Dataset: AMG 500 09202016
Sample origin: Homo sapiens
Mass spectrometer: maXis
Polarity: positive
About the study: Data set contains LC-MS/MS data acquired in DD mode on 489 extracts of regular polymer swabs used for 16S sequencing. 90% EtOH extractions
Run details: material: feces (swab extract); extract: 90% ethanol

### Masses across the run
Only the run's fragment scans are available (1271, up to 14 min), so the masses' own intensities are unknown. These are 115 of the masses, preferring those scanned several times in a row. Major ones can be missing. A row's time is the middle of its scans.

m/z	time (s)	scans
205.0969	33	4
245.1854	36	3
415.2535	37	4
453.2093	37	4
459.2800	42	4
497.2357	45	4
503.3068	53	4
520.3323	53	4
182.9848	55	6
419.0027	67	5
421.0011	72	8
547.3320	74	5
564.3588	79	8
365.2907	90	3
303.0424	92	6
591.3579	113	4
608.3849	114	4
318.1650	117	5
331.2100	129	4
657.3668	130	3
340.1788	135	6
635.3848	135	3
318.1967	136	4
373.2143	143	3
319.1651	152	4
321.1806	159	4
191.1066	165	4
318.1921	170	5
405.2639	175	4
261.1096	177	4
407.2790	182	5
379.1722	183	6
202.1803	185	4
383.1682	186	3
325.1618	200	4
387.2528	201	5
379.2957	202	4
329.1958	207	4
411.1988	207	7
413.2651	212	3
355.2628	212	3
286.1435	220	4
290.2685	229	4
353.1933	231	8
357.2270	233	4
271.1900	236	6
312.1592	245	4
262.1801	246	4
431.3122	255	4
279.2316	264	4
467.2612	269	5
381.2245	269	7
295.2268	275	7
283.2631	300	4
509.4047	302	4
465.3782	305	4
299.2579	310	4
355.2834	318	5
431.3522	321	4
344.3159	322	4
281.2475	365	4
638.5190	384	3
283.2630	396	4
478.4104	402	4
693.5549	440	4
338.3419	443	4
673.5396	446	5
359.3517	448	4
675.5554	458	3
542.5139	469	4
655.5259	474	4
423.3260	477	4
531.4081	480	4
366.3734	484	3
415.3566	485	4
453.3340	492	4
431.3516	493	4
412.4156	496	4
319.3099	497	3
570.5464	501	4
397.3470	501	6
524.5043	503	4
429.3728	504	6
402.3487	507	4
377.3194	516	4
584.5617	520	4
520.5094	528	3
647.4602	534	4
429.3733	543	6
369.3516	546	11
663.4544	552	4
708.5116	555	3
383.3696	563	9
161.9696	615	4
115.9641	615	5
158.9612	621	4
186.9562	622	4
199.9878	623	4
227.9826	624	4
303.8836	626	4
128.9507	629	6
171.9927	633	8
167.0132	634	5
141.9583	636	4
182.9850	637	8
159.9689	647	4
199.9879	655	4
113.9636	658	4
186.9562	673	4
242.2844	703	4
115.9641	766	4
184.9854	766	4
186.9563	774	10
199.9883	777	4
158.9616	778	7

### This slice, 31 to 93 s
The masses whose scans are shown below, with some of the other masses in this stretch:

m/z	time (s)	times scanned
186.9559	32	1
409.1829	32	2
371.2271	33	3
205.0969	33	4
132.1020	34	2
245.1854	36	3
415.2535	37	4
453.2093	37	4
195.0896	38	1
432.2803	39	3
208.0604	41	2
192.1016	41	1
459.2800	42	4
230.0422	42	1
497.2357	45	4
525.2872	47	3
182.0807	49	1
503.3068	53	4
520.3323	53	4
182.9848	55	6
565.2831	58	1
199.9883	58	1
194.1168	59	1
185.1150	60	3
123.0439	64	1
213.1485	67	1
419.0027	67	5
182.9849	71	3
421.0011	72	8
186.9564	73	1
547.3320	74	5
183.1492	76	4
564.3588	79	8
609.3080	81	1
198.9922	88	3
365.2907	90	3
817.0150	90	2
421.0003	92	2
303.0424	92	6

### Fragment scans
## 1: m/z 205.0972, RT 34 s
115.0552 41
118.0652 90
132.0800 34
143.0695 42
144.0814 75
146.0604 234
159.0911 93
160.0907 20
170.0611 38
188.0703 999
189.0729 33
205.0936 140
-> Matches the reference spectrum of Tryptophan. Formula C11H12N2O2, ion [M+H]+, structure C(N)(Cc1c[nH]c2ccccc12)C(=O)O. Could also be O=C(O)CNCc1c[nH]c2ccccc12. Compound class: Organoheterocyclic compounds / Indoles and derivatives.
Peak formulas, by exact mass: 115.0552: C9H7+ (loss of C2H6N2O2); 118.0652: C8H8N+ (loss of C3H5NO2); 132.0800: C9H10N+ (loss of C2H3NO2); 144.0814: C10H10N+ (loss of CH3NO2); 146.0604: C9H8NO+ (loss of C2H5NO); 159.0911: C10H11N2+ (loss of CH2O2); 188.0703: C11H10NO2+ (loss of NH3)

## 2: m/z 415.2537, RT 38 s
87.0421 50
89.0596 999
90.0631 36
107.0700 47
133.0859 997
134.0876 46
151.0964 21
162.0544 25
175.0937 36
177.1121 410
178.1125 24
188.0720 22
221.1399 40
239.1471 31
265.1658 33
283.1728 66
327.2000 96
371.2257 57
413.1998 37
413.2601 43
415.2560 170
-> [M+H]+, C18H38O10, OCCOCCOCCOCCOCCOCCOCCOCCOCCO, Nonaethylene glycol [level 2].
Peak formulas, by exact mass: 89.0596: C4H9O2+; 107.0700: C4H11O3+; 133.0859: C6H13O3+; 177.1121: C8H17O4+; 327.2000: C14H31O8+ (loss of C4H8O2); 415.2560: C18H39O10+ (precursor)

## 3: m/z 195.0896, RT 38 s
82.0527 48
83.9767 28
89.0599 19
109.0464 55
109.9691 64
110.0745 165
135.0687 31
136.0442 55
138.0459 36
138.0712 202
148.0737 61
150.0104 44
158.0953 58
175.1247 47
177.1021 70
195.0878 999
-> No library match. Formula: undetermined. Losses from the precursor: C2H4O2 to 135.0687. Fragments with one fitting formula: 89.0599 C4H9O2+.

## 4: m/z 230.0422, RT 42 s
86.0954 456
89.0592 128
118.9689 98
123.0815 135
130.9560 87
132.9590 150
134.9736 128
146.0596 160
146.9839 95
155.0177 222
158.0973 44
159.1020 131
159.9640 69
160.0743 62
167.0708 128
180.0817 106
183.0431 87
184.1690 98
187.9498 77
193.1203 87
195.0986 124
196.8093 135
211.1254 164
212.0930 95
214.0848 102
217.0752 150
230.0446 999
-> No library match. Formula: undetermined. Fragments with one fitting formula: 89.0592 C4H9O2+.

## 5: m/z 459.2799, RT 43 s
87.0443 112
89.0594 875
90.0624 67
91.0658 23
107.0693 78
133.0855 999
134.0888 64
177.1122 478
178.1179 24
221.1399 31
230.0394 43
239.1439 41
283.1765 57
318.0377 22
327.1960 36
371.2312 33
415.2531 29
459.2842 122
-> Tentative: decaethylene glycol (C20H42O11, [M+H]+), OCCOCCOCCOCCOCCOCCOCCOCCOCCOCCO, or a close isomer.
Peak formulas, by exact mass: 87.0443: C4H7O2+; 89.0594: C4H9O2+; 107.0693: C4H11O3+; 133.0855: C6H13O3+; 177.1122: C8H17O4+; 415.2531: C18H39O10+ (loss of C2H4O); 459.2842: C20H43O11+ (precursor)

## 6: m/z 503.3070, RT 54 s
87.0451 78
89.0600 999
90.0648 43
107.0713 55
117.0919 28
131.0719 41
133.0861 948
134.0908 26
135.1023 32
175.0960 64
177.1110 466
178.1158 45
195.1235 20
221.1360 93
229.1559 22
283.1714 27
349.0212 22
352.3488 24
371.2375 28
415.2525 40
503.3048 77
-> C22H46O12, seen as [M+H]+. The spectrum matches undecaethylene glycol, OCCOCCOCCOCCOCCOCCOCCOCCOCCOCCOCCO (MSI level 2).
Peak formulas, by exact mass: 89.0600: C4H9O2+; 117.0919: C6H13O2+; 133.0861: C6H13O3+; 135.1023: C6H15O3+; 175.0960: C8H15O4+; 503.3048: C22H47O12+ (precursor)

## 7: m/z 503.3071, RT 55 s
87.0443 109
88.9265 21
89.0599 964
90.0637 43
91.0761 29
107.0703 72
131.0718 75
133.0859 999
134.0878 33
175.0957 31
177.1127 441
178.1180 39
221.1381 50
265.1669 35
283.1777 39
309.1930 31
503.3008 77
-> C22H46O12, seen as [M+H]+. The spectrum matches undecaethylene glycol, O(CCOCCOCCO)CCOCCOCCOCCOCCOCCOCCOCCO (MSI level 2). Belongs to Organooxygen compounds.
Peak formulas, by exact mass: 87.0443: C4H7O2+; 89.0599: C4H9O2+; 107.0703: C4H11O3+; 133.0859: C6H13O3+; 175.0957: C8H15O4+; 177.1127: C8H17O4+; 221.1381: C10H21O5+; 503.3008: C22H47O12+ (precursor)

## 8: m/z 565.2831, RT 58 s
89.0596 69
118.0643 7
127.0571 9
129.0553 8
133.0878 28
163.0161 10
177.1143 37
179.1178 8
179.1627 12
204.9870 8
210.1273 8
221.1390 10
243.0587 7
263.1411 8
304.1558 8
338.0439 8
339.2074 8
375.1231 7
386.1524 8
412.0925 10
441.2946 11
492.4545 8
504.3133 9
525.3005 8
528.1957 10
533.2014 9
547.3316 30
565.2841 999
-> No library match. Formula: undetermined. Fragments with one fitting formula: 129.0553 C6H9O3+, 89.0596 C4H9O2+.

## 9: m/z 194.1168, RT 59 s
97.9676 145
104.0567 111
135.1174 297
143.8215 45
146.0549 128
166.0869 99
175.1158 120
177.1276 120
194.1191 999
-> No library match. Formula: undetermined. Fragments with one fitting formula: 166.0869 C9H12NO2+, 135.1174 C10H15+.

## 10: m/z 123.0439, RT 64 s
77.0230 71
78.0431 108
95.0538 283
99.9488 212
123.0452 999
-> C7H7O2+; most likely C7H6O2 as [M+H]+. No structure assigned.

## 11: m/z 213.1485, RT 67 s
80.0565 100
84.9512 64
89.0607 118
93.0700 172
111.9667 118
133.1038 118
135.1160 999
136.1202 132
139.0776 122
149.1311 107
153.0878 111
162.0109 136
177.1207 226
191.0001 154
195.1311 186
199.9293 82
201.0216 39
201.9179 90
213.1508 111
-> Best ion formula, uncertain: C12H21O3+.

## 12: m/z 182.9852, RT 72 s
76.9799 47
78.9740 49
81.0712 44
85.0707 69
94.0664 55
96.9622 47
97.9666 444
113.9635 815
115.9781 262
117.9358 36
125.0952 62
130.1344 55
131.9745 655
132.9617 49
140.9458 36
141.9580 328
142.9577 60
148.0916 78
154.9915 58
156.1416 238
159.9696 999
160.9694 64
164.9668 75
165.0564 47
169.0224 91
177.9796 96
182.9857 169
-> Likely inorganic or metal-containing ion.

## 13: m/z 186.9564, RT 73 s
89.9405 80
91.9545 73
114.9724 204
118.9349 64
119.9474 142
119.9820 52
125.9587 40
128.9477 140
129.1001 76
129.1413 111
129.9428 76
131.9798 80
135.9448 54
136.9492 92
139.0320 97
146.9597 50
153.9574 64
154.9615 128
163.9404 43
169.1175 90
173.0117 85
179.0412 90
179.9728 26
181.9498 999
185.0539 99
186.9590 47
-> Likely inorganic or metal-containing ion.

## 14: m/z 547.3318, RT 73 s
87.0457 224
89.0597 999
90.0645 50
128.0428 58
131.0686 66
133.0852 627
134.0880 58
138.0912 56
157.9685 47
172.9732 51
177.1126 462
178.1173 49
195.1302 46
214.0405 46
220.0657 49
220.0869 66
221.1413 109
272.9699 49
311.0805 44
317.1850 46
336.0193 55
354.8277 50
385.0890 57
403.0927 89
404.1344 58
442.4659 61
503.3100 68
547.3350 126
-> Likely dodecaethylene glycol, OCCOCCOCCOCCOCCOCCOCCOCCOCCOCCOCCOCCO (C24H50O13, [M+H]+). Class: Organooxygen compounds.
Structure candidates for C24H50O13 [M+H]+, most likely first: dodecaethylene glycol, OCCOCCOCCOCCOCCOCCOCCOCCOCCOCCOCCOCCO: 0.83; OCCOCCOCCOCCOCCOCCCCOCCOCCOCCOCCOCCOO: 0.05; something else: 0.12
Peak formulas, by exact mass: 89.0597: C4H9O2+; 133.0852: C6H13O3+; 177.1126: C8H17O4+; 547.3350: C24H51O13+ (precursor)

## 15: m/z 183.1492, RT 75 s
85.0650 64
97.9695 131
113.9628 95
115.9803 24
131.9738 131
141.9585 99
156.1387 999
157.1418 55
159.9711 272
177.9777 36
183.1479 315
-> C10H19N2O+; most likely C10H18N2O as [M+H]+. No structure assigned.
Peak formulas, by exact mass: 85.0650: C5H9O+ (loss of C5H10N2); 156.1387: C9H18NO+ (loss of HCN); 183.1479: C10H19N2O+ (precursor)

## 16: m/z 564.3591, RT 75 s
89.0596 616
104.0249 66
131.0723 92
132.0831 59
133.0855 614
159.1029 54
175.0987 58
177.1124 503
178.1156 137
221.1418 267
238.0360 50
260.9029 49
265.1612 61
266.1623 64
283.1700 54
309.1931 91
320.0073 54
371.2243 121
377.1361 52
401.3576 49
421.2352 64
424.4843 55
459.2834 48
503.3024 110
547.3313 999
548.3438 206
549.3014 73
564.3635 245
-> Appears at about the same time as scan 14, and the two masses fit one molecule, C24H50O13, as [M+H]+ there and [M+NH4]+ here. So this ion is probably C24H54NO13+.
Peak formulas, by exact mass: 89.0596: C4H9O2+; 133.0855: C6H13O3+; 177.1124: C8H17O4+; 221.1418: C13H19NO2+•; 283.1700: C19H23O2+; 547.3313: C24H51O13+ (loss of NH3); 564.3635: C24H54NO13+ (precursor)

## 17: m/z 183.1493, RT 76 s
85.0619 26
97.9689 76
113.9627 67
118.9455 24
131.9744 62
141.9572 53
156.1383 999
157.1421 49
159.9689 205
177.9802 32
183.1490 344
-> C10H19N2O+; most likely C10H18N2O as [M+H]+. No structure assigned.
Peak formulas, by exact mass: 156.1383: C9H18NO+ (loss of HCN); 183.1490: C10H19N2O+ (precursor)

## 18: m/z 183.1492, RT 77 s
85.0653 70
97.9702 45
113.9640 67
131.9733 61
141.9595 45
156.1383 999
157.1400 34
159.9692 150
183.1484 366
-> C10H19N2O+; most likely C10H18N2O as [M+H]+. No structure assigned.
Peak formulas, by exact mass: 85.0653: C5H9O+ (loss of C5H10N2); 156.1383: C9H18NO+ (loss of HCN); 183.1484: C10H19N2O+ (precursor)

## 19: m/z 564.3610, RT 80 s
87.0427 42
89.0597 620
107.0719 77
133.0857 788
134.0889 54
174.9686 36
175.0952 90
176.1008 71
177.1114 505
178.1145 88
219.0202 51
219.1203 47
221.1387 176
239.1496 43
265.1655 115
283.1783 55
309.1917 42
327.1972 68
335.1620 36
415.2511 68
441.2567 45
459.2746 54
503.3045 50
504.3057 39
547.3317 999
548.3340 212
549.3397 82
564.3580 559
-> Comes out with scan 14, and the two masses fit one molecule, C24H50O13, as [M+H]+ there and [M+NH4]+ here. Tentative: dodecaethylene glycol (C24H50O13, [M+NH4]+), OCCOCCOCCOCCOCCOCCOCCOCCOCCOCCOCCOCCO, or a close isomer. (Organic oxygen compounds > Organooxygen compounds).
Peak formulas, by exact mass: 89.0597: C4H9O2+; 133.0857: C6H13O3+; 177.1114: C8H17O4+; 221.1387: C10H21O5+; 265.1655: C12H25O6+; 309.1917: C14H29O7+; 503.3045: C22H47O12+ (loss of C2H7NO); 547.3317: C24H51O13+ (loss of NH3); 564.3580: C24H54NO13+ (precursor)

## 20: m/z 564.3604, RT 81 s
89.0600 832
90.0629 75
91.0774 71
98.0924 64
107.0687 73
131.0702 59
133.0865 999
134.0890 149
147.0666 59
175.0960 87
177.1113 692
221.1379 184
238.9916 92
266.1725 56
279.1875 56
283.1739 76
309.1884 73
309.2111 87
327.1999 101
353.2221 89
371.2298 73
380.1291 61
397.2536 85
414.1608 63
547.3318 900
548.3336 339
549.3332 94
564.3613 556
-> Elutes with scan 14, and the two masses fit one molecule, C24H50O13, as [M+H]+ there and [M+NH4]+ here. Level 3: C24H50O13 | [M+NH4]+ | dodecaethylene glycol or isomer | OCCOCCOCCOCCOCCOCCOCCOCCOCCOCCOCCOCCO.
Peak formulas, by exact mass: 89.0600: C4H9O2+; 131.0702: C6H11O3+; 133.0865: C6H13O3+; 175.0960: C8H15O4+; 177.1113: C8H17O4+; 221.1379: C10H21O5+; 547.3318: C24H51O13+ (loss of NH3); 564.3613: C24H54NO13+ (precursor)

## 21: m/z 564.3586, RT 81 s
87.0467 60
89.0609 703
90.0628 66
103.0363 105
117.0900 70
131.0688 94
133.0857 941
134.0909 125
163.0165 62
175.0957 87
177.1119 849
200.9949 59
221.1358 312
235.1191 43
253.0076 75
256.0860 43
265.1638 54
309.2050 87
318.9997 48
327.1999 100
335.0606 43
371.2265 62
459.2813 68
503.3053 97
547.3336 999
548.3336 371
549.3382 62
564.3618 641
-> Comes out with scan 14, and together they fit one molecule, C24H50O13, as [M+H]+ there and [M+NH4]+ here. Best structure, with high confidence: dodecaethylene glycol, OCCOCCOCCOCCOCCOCCOCCOCCOCCOCCOCCOCCO (C24H50O13, [M+NH4]+). Class: Organooxygen compounds.
Structure candidates for C24H50O13 [M+NH4]+, most likely first: dodecaethylene glycol, OCCOCCOCCOCCOCCOCCOCCOCCOCCOCCOCCOCCO: 0.95; something else: 0.05
Peak formulas, by exact mass: 117.0900: C6H13O2+; 133.0857: C6H13O3+; 175.0957: C8H15O4+; 177.1119: C8H17O4+; 265.1638: C12H25O6+; 309.2050: C18H29O4+; 327.1999: C14H31O8+; 371.2265: C16H35O9+; 459.2813: C20H43O11+; 503.3053: C22H47O12+ (loss of C2H7NO); 547.3336: C24H51O13+ (loss of NH3); 564.3618: C24H54NO13+ (precursor)

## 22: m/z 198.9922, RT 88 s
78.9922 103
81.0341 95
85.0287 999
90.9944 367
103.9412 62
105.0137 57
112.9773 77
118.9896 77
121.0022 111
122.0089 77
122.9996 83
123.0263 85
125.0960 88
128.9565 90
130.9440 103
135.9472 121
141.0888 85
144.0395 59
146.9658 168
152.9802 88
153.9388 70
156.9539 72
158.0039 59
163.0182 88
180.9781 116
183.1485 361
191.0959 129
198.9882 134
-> Best ion formula, uncertain: C6H9Cl2O3+. This scan alone may not settle the call.
Peak formulas, by exact mass: 81.0341: C5H5O+; 85.0287: C4H5O2+; 90.9944: C3H4ClO+; 118.9896: C4H4ClO2+ (loss of C2H5ClO); 130.9440: C5HCl2+

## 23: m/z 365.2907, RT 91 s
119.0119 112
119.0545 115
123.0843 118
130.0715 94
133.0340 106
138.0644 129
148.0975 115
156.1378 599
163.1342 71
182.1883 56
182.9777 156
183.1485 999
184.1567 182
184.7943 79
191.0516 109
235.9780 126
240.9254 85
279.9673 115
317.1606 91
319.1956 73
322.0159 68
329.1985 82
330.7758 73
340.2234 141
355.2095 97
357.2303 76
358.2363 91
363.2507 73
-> Best ion formula, uncertain: C20H37N4O2+.
Peak formulas, by exact mass: 156.1378: C9H18NO+; 183.1485: C10H19N2O+

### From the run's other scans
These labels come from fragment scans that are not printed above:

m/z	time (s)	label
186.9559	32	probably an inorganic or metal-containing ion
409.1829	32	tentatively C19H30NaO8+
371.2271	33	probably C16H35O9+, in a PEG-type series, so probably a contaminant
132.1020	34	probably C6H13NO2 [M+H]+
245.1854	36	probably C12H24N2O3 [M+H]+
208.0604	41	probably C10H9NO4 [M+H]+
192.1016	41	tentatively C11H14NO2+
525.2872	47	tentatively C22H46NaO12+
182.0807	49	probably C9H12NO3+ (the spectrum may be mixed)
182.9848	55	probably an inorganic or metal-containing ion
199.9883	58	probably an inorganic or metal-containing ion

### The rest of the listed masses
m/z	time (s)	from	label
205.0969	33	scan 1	putatively Tryptophan or an isomer, C11H12N2O2 [M+H]+
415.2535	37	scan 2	putatively Nonaethylene glycol, C18H38O10 [M+H]+, usually a lab contaminant
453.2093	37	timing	probably [M+K]+ of the molecule that gives 415.2535 (putatively Nonaethylene glycol), usually a lab contaminant
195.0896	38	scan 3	unknown
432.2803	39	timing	probably [M+NH4]+ of the molecule that gives 415.2535 (putatively Nonaethylene glycol), usually a lab contaminant
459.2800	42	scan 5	tentatively decaethylene glycol or an isomer, C20H42O11 [M+H]+, usually a lab contaminant
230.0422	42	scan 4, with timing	probably [M+Na]+ of the molecule that gives 208.0604 (C10H9NO4)
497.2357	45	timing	probably [M+K]+ of the molecule that gives 459.2800 (tentatively decaethylene glycol or an isomer), usually a lab contaminant
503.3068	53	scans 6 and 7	putatively undecaethylene glycol, C22H46O12 [M+H]+, usually a lab contaminant
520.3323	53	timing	probably [M+NH4]+ of the molecule that gives 503.3068 (putatively undecaethylene glycol), usually a lab contaminant
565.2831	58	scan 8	unknown
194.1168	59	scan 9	unknown
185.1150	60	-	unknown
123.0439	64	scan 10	probably C7H6O2 [M+H]+
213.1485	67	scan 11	tentatively C12H21O3+
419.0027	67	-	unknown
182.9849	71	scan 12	probably an inorganic or metal-containing ion
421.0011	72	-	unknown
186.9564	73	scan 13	probably an inorganic or metal-containing ion
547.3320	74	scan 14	likely dodecaethylene glycol, C24H50O13 [M+H]+, usually a lab contaminant
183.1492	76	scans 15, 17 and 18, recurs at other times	probably C10H18N2O [M+H]+ (perhaps background, or a peak's tail)
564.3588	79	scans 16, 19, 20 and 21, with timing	probably [M+NH4]+ of the molecule that gives 547.3320 (likely dodecaethylene glycol), usually a lab contaminant
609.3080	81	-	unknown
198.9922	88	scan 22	tentatively C6H9Cl2O3+
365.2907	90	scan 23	tentatively C20H37N4O2+
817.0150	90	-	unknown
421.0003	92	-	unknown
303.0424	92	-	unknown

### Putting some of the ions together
- At 37 s, 3 masses probably come from one molecule, putatively Nonaethylene glycol (C18H38O10), usually a lab contaminant: 415.2535 [M+H]+, 432.2803 [M+NH4]+ and 453.2093 [M+K]+.
- At 41 s, 2 masses probably come from one molecule, C10H9NO4: 208.0604 [M+H]+ and 230.0422 [M+Na]+.
- At 42 s, 2 masses probably come from one molecule, tentatively decaethylene glycol or an isomer (C20H42O11), usually a lab contaminant: 459.2800 [M+H]+ and 497.2357 [M+K]+.
- At 53 s, 2 masses probably come from one molecule, putatively undecaethylene glycol (C22H46O12), usually a lab contaminant: 503.3068 [M+H]+ and 520.3323 [M+NH4]+.
- At 74 s, 2 masses probably come from one molecule, likely dodecaethylene glycol (C24H50O13), usually a lab contaminant: 547.3320 [M+H]+ and 564.3588 [M+NH4]+.